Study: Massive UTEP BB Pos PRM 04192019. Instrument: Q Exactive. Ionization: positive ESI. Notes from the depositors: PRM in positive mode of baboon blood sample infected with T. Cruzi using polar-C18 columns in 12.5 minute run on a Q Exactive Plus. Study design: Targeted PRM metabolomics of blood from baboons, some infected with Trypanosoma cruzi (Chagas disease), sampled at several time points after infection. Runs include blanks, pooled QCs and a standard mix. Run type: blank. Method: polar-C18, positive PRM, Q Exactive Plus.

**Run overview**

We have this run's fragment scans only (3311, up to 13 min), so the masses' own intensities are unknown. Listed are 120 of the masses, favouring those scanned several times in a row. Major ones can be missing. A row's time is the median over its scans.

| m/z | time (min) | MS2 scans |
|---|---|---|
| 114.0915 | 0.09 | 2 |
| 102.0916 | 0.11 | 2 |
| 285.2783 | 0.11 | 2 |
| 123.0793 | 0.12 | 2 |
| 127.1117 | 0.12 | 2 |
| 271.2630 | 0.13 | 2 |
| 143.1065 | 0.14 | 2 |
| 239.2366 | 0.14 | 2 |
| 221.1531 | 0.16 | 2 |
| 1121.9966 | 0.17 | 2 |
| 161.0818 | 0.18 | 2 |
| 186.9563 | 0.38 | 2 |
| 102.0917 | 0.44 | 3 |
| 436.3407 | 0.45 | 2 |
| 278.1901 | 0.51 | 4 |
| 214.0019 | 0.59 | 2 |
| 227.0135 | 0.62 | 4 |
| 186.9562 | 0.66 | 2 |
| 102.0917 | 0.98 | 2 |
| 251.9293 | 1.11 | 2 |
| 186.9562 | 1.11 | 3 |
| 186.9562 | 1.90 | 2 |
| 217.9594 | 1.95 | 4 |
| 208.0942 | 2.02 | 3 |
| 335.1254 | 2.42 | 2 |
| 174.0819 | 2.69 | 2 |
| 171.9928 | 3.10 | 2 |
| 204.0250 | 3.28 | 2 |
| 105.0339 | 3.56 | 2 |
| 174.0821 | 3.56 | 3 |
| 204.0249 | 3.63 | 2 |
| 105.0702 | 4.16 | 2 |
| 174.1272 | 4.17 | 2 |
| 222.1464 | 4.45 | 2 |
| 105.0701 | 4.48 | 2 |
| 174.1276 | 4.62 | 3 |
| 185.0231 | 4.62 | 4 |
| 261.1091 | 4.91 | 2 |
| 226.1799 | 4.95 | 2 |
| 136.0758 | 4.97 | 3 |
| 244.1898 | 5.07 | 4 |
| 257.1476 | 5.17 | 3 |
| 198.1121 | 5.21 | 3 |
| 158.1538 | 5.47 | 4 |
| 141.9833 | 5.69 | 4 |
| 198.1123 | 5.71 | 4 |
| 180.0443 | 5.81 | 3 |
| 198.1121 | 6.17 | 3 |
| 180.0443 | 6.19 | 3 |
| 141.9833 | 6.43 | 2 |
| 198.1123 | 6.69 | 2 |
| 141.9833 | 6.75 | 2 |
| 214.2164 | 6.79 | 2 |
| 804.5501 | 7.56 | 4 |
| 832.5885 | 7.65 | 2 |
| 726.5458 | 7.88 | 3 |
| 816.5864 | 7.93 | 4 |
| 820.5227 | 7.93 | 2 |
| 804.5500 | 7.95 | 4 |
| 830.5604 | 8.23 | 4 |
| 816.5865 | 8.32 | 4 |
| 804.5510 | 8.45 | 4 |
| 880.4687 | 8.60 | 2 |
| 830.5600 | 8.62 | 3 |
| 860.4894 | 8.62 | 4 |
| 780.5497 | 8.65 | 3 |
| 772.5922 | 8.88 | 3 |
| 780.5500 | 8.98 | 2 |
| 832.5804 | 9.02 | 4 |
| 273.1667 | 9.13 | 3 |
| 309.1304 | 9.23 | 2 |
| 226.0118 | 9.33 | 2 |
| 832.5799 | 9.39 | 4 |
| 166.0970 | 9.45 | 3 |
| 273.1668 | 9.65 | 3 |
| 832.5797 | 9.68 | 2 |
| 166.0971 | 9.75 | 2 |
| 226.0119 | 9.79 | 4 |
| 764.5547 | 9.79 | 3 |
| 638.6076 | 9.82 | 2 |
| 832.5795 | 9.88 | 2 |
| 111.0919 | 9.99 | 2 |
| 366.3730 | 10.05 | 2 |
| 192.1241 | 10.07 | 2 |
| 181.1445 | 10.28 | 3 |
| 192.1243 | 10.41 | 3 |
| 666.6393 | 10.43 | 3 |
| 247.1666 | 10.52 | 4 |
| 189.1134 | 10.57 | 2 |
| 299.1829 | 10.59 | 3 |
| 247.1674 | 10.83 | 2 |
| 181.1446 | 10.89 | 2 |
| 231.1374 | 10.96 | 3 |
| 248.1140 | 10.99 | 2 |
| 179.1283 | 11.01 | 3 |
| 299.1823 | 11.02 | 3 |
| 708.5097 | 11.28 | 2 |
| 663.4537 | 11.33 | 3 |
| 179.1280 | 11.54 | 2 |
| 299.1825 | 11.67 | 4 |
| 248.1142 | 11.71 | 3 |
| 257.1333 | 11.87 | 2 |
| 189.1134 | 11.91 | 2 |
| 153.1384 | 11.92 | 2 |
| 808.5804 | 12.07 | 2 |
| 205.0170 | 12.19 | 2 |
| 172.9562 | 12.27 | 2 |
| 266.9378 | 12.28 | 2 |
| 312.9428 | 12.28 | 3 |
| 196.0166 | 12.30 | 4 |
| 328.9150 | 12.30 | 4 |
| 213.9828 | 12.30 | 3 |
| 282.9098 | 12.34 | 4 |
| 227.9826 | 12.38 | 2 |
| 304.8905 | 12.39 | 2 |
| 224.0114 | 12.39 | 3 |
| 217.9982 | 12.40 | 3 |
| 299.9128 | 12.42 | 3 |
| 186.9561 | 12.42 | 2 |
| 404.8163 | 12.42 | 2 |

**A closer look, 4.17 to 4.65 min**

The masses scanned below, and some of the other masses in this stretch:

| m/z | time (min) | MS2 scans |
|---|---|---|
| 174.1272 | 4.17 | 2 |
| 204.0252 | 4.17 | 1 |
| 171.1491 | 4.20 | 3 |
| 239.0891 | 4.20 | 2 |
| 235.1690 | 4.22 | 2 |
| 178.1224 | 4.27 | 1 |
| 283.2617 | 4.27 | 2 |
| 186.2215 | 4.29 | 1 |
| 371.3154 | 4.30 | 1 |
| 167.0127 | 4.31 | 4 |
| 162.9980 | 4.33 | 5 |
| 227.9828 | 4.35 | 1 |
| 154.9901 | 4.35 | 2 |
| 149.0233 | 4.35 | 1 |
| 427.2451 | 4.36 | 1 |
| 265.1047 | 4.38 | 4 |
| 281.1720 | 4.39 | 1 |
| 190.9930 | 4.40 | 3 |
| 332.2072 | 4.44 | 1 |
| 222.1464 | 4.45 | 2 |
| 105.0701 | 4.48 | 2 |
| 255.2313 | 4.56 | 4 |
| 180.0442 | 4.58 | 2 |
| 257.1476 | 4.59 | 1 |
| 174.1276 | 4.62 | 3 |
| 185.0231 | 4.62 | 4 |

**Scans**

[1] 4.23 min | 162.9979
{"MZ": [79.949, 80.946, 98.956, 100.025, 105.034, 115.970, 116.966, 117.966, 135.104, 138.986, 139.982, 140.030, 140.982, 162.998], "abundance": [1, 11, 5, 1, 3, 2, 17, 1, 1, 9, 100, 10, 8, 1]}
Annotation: Reads as inorganic or metal-containing ion.

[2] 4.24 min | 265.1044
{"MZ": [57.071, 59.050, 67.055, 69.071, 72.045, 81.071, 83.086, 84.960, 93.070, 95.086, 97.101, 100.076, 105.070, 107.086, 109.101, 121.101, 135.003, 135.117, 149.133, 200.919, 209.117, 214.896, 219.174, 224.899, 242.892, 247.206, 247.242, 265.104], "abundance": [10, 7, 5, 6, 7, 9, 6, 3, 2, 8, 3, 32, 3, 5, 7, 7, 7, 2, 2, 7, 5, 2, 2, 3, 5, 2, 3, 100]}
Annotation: Low-mass fragments fit 135.117 C10H15+, 121.101 C9H13+, 109.101 C8H13+, 107.086 C8H11+, 105.070 C8H9+, 97.101 C7H13+, 95.086 C7H11+, 93.070 C7H9+, 83.086 C6H11+, 81.071 C6H9+, 72.045 C3H6NO+, 69.071 C5H9+, 67.055 C5H7+, 59.050 C3H7O+, 57.071 C4H9+.

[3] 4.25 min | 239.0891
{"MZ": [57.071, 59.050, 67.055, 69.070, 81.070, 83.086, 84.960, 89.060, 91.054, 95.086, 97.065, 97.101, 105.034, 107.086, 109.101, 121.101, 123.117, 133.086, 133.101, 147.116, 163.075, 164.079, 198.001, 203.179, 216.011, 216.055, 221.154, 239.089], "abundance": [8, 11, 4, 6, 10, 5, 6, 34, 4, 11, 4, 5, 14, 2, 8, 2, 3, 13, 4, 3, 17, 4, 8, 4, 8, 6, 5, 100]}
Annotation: Tentative composition C10H16NaO5+. The call may need more than this one scan.
Assigned peaks: 239.089 C10H16NaO5+ precursor; 163.075 C10H11O2+; 133.086 C6H13O3+; 121.101 C9H13+; 109.101 C8H13+; 107.086 C8H11+; 105.034 C7H5O+; 97.101 C7H13+; 97.065 C6H9O+; 95.086 C7H11+; 91.054 C7H7+; 89.060 C4H9O2+; 83.086 C6H11+; 81.070 C6H9+; 69.070 C5H9+; 67.055 C5H7+; 59.050 C3H7O+; 57.071 C4H9+

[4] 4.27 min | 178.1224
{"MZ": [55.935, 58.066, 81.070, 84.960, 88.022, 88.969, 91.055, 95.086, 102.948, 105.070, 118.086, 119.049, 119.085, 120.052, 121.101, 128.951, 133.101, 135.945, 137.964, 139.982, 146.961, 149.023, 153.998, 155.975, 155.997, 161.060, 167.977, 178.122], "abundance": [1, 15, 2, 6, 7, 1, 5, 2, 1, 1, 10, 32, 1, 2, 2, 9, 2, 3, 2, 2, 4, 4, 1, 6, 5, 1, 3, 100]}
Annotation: Likely trimethyl(phenacyl)azanium, C[N+](C)(C)CC(=O)c1ccccc1 (C11H16NO, [M]+).

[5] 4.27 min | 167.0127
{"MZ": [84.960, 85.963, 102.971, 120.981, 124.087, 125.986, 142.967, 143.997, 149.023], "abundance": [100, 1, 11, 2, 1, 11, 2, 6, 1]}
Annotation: Reads as calcium adduct ion (CaC5H7N2O2+).

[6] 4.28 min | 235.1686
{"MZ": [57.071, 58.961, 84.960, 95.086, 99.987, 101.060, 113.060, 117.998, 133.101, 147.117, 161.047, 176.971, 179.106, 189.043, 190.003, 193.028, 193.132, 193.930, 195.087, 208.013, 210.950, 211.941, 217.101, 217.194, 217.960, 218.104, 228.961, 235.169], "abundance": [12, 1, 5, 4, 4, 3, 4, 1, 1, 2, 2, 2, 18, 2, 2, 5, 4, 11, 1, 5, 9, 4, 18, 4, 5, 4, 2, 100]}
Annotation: C15H23O2+; most likely C15H22O2 as [M+H]+. No structure assigned.

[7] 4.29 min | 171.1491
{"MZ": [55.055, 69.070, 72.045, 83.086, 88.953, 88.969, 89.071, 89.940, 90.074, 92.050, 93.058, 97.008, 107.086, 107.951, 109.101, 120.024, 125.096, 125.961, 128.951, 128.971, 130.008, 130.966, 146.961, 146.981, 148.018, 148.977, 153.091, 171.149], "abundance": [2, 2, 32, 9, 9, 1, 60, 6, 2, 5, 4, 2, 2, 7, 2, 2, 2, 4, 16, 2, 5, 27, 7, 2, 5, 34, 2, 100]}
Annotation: [M+H]+ of C9H18N2O; best candidate, uncertain: 3-Cyclohexyl-1,1-dimethylurea, CN(C)C(=O)NC1CCCCC1.

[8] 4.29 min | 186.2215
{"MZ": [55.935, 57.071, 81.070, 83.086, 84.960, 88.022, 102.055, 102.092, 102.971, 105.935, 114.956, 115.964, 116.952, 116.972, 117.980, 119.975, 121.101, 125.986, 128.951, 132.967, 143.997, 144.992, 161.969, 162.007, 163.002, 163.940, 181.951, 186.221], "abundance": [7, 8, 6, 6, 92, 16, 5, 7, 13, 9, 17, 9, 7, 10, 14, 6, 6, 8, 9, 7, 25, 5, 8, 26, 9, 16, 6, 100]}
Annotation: Tentative composition C12H28N+. The call may need more than this one scan. Some main peaks are unassigned, so the spectrum may be mixed.

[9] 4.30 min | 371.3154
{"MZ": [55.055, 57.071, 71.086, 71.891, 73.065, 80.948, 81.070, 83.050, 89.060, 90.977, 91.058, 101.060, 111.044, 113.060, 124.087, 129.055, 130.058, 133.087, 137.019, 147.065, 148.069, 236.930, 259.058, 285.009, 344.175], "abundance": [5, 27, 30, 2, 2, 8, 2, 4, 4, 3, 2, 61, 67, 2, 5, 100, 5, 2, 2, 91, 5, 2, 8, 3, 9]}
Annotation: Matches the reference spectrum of Di(2-ethylhexyl) adipate. Formula C22H42O4, ion [M+H]+, structure CCCCC(CC)COC(=O)CCCCC(=O)OCC(CC)CCCC. Compound class: Fatty Acyls.
Assigned peaks: 147.065 C6H11O4+; 129.055 C6H9O3+; 111.044 C6H7O2+; 101.060 C5H9O2+; 83.050 C5H7O+; 71.086 C5H11+; 57.071 C4H9+ (piece *CCCC); 55.055 C4H7+

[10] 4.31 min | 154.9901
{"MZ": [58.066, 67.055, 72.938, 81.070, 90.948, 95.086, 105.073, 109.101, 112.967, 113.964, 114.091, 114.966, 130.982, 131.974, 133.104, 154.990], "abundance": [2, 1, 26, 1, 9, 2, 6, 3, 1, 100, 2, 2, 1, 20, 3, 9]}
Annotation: Reads as inorganic or metal-containing ion.

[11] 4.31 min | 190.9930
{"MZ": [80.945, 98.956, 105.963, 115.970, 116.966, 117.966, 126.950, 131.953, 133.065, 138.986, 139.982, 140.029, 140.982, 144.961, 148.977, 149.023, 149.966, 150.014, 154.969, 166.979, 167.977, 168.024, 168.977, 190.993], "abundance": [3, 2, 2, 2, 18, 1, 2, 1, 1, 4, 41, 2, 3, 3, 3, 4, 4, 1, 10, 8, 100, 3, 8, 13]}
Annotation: Reads as inorganic or metal-containing ion.

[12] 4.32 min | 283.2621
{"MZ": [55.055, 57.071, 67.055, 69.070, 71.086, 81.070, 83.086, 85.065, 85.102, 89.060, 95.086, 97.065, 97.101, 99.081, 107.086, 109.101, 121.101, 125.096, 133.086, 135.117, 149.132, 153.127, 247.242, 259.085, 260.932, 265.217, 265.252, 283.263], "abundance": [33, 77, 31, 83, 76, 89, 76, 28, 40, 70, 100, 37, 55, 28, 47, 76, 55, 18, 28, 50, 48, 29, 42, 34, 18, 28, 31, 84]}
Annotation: Tentative: FA 18:1 (C18H34O2, [M+H]+). Compound class: fatty acid.
Assigned peaks: 283.263 C18H35O2+ precursor; 265.252 C18H33O+; 247.242 C18H31+; 149.132 C11H17+; 135.117 C10H15+; 125.096 C8H13O+; 121.101 C9H13+; 109.101 C8H13+; 107.086 C8H11+; 99.081 C6H11O+; 97.101 C7H13+; 97.065 C6H9O+; 95.086 C7H11+; 85.102 C6H13+; 85.065 C5H9O+; 83.086 C6H11+; 81.070 C6H9+; 71.086 C5H11+; 69.070 C5H9+; 67.055 C5H7+; 57.071 C4H9+; 55.055 C4H7+

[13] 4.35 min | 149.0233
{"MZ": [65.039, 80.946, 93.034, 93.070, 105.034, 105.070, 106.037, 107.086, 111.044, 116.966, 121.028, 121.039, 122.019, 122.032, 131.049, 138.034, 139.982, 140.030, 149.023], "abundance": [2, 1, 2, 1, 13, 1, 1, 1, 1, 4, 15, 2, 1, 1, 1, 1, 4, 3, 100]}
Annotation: The ion is C8H5O3+.
Assigned peaks: 149.023 C8H5O3+ precursor; 121.028 C7H5O2+; 105.034 C7H5O+; 93.034 C6H5O+; 65.039 C5H5+

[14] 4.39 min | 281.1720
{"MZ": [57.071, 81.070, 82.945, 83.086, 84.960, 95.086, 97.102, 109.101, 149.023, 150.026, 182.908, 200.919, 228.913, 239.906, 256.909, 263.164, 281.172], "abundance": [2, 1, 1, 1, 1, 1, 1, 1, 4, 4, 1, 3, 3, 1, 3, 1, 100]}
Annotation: Tentative composition C14H26NaO4+.

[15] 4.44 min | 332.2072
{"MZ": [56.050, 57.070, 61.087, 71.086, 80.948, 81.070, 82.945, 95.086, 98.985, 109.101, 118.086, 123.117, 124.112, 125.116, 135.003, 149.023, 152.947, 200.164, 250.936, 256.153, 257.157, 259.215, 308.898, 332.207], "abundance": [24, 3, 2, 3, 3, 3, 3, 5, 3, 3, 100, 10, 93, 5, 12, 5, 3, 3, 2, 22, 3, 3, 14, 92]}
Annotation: C16H30NO6+; most likely C16H29NO6 as [M+H]+. No structure assigned.
Assigned peaks: 332.207 C16H30NO6+ precursor; 256.153 C13H22NO4+; 149.023 C8H5O3+; 124.112 C8H14N+; 123.117 C9H15+; 118.086 C5H12NO2+; 95.086 C7H11+; 56.050 C3H6N+

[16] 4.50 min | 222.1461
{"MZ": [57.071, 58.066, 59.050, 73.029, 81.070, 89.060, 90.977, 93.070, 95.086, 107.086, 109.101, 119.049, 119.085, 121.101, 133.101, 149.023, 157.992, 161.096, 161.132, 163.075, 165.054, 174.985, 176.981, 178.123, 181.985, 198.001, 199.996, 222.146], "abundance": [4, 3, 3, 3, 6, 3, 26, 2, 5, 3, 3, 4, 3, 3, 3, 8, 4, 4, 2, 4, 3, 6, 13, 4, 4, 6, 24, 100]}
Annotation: Low-mass fragments fit 109.101 C8H13+, 95.086 C7H11+, 89.060 C4H9O2+, 81.070 C6H9+, 73.029 C3H5O2+, 59.050 C3H7O+, 58.066 C3H8N+, 57.071 C4H9+.

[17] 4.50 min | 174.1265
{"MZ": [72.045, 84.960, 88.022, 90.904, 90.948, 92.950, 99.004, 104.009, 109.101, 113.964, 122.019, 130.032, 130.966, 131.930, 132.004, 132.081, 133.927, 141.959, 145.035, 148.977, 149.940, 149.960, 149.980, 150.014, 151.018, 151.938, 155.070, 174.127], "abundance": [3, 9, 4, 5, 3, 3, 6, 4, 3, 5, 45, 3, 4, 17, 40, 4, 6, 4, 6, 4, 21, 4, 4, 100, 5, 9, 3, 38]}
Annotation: Tentative composition C12H16N+. The call may need more than this one scan. Some main peaks are unassigned, so the spectrum may be mixed.

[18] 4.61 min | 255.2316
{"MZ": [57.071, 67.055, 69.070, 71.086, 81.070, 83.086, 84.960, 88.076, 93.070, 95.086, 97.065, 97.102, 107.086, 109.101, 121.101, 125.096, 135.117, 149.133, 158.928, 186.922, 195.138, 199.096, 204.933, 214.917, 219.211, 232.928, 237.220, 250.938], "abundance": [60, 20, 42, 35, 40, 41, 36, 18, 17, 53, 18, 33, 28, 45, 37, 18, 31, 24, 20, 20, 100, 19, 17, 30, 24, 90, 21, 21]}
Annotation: The ion is C16H31O2+.
Assigned peaks: 237.220 C16H29O+; 219.211 C16H27+; 135.117 C10H15+; 125.096 C8H13O+; 121.101 C9H13+; 109.101 C8H13+; 107.086 C8H11+; 97.102 C7H13+; 97.065 C6H9O+; 95.086 C7H11+; 93.070 C7H9+; 83.086 C6H11+; 81.070 C6H9+; 71.086 C5H11+; 69.070 C5H9+; 67.055 C5H7+; 57.071 C4H9+

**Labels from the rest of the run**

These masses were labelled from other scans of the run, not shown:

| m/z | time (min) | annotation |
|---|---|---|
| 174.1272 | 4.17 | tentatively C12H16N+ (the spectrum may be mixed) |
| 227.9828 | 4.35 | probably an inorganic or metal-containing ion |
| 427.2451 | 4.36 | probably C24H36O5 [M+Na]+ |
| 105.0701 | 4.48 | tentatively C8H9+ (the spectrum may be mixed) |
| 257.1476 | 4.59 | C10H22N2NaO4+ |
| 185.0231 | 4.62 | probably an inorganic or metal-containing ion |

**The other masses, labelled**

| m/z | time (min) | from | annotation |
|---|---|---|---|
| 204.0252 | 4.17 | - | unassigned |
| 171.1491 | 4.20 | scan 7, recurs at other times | tentatively 3-Cyclohexyl-1,1-dimethylurea, C9H18N2O [M+H]+ (perhaps background, or a peak's tail) |
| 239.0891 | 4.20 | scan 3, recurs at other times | tentatively C10H16NaO5+ (perhaps background, or a peak's tail) |
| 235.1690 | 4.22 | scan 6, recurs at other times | probably C15H22O2 [M+H]+ (perhaps background, or a peak's tail) |
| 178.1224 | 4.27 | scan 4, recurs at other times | likely trimethyl(phenacyl)azanium, C11H16NO [M]+ (perhaps background, or a peak's tail) |
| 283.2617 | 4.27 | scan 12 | tentatively FA 18:1 or an isomer, C18H34O2 [M+H]+ |
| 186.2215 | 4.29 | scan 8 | tentatively C12H28N+ (the spectrum may be mixed) |
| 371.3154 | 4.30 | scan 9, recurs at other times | putatively Di(2-ethylhexyl) adipate, C22H42O4 [M+H]+, usually a lab contaminant (perhaps background, or a peak's tail) |
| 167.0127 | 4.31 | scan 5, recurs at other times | probably a calcium adduct ion (perhaps background, or a peak's tail) |
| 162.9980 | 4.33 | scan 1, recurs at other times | probably an inorganic or metal-containing ion (perhaps background, or a peak's tail) |
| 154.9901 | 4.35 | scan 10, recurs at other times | probably an inorganic or metal-containing ion (perhaps background, or a peak's tail) |
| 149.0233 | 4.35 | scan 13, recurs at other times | C8H5O3+ (perhaps background, or a peak's tail) |
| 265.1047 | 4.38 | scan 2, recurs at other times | unassigned (perhaps background, or a peak's tail) |
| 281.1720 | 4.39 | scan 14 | tentatively C14H26NaO4+ |
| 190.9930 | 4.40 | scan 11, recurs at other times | probably an inorganic or metal-containing ion (perhaps background, or a peak's tail) |
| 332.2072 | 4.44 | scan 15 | probably C16H29NO6 [M+H]+ |
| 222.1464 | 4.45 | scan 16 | unassigned |
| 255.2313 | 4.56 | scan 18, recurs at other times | C16H31O2+ (perhaps background, or a peak's tail) |
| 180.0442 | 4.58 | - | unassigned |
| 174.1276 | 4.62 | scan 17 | tentatively C12H16N+ (the spectrum may be mixed) |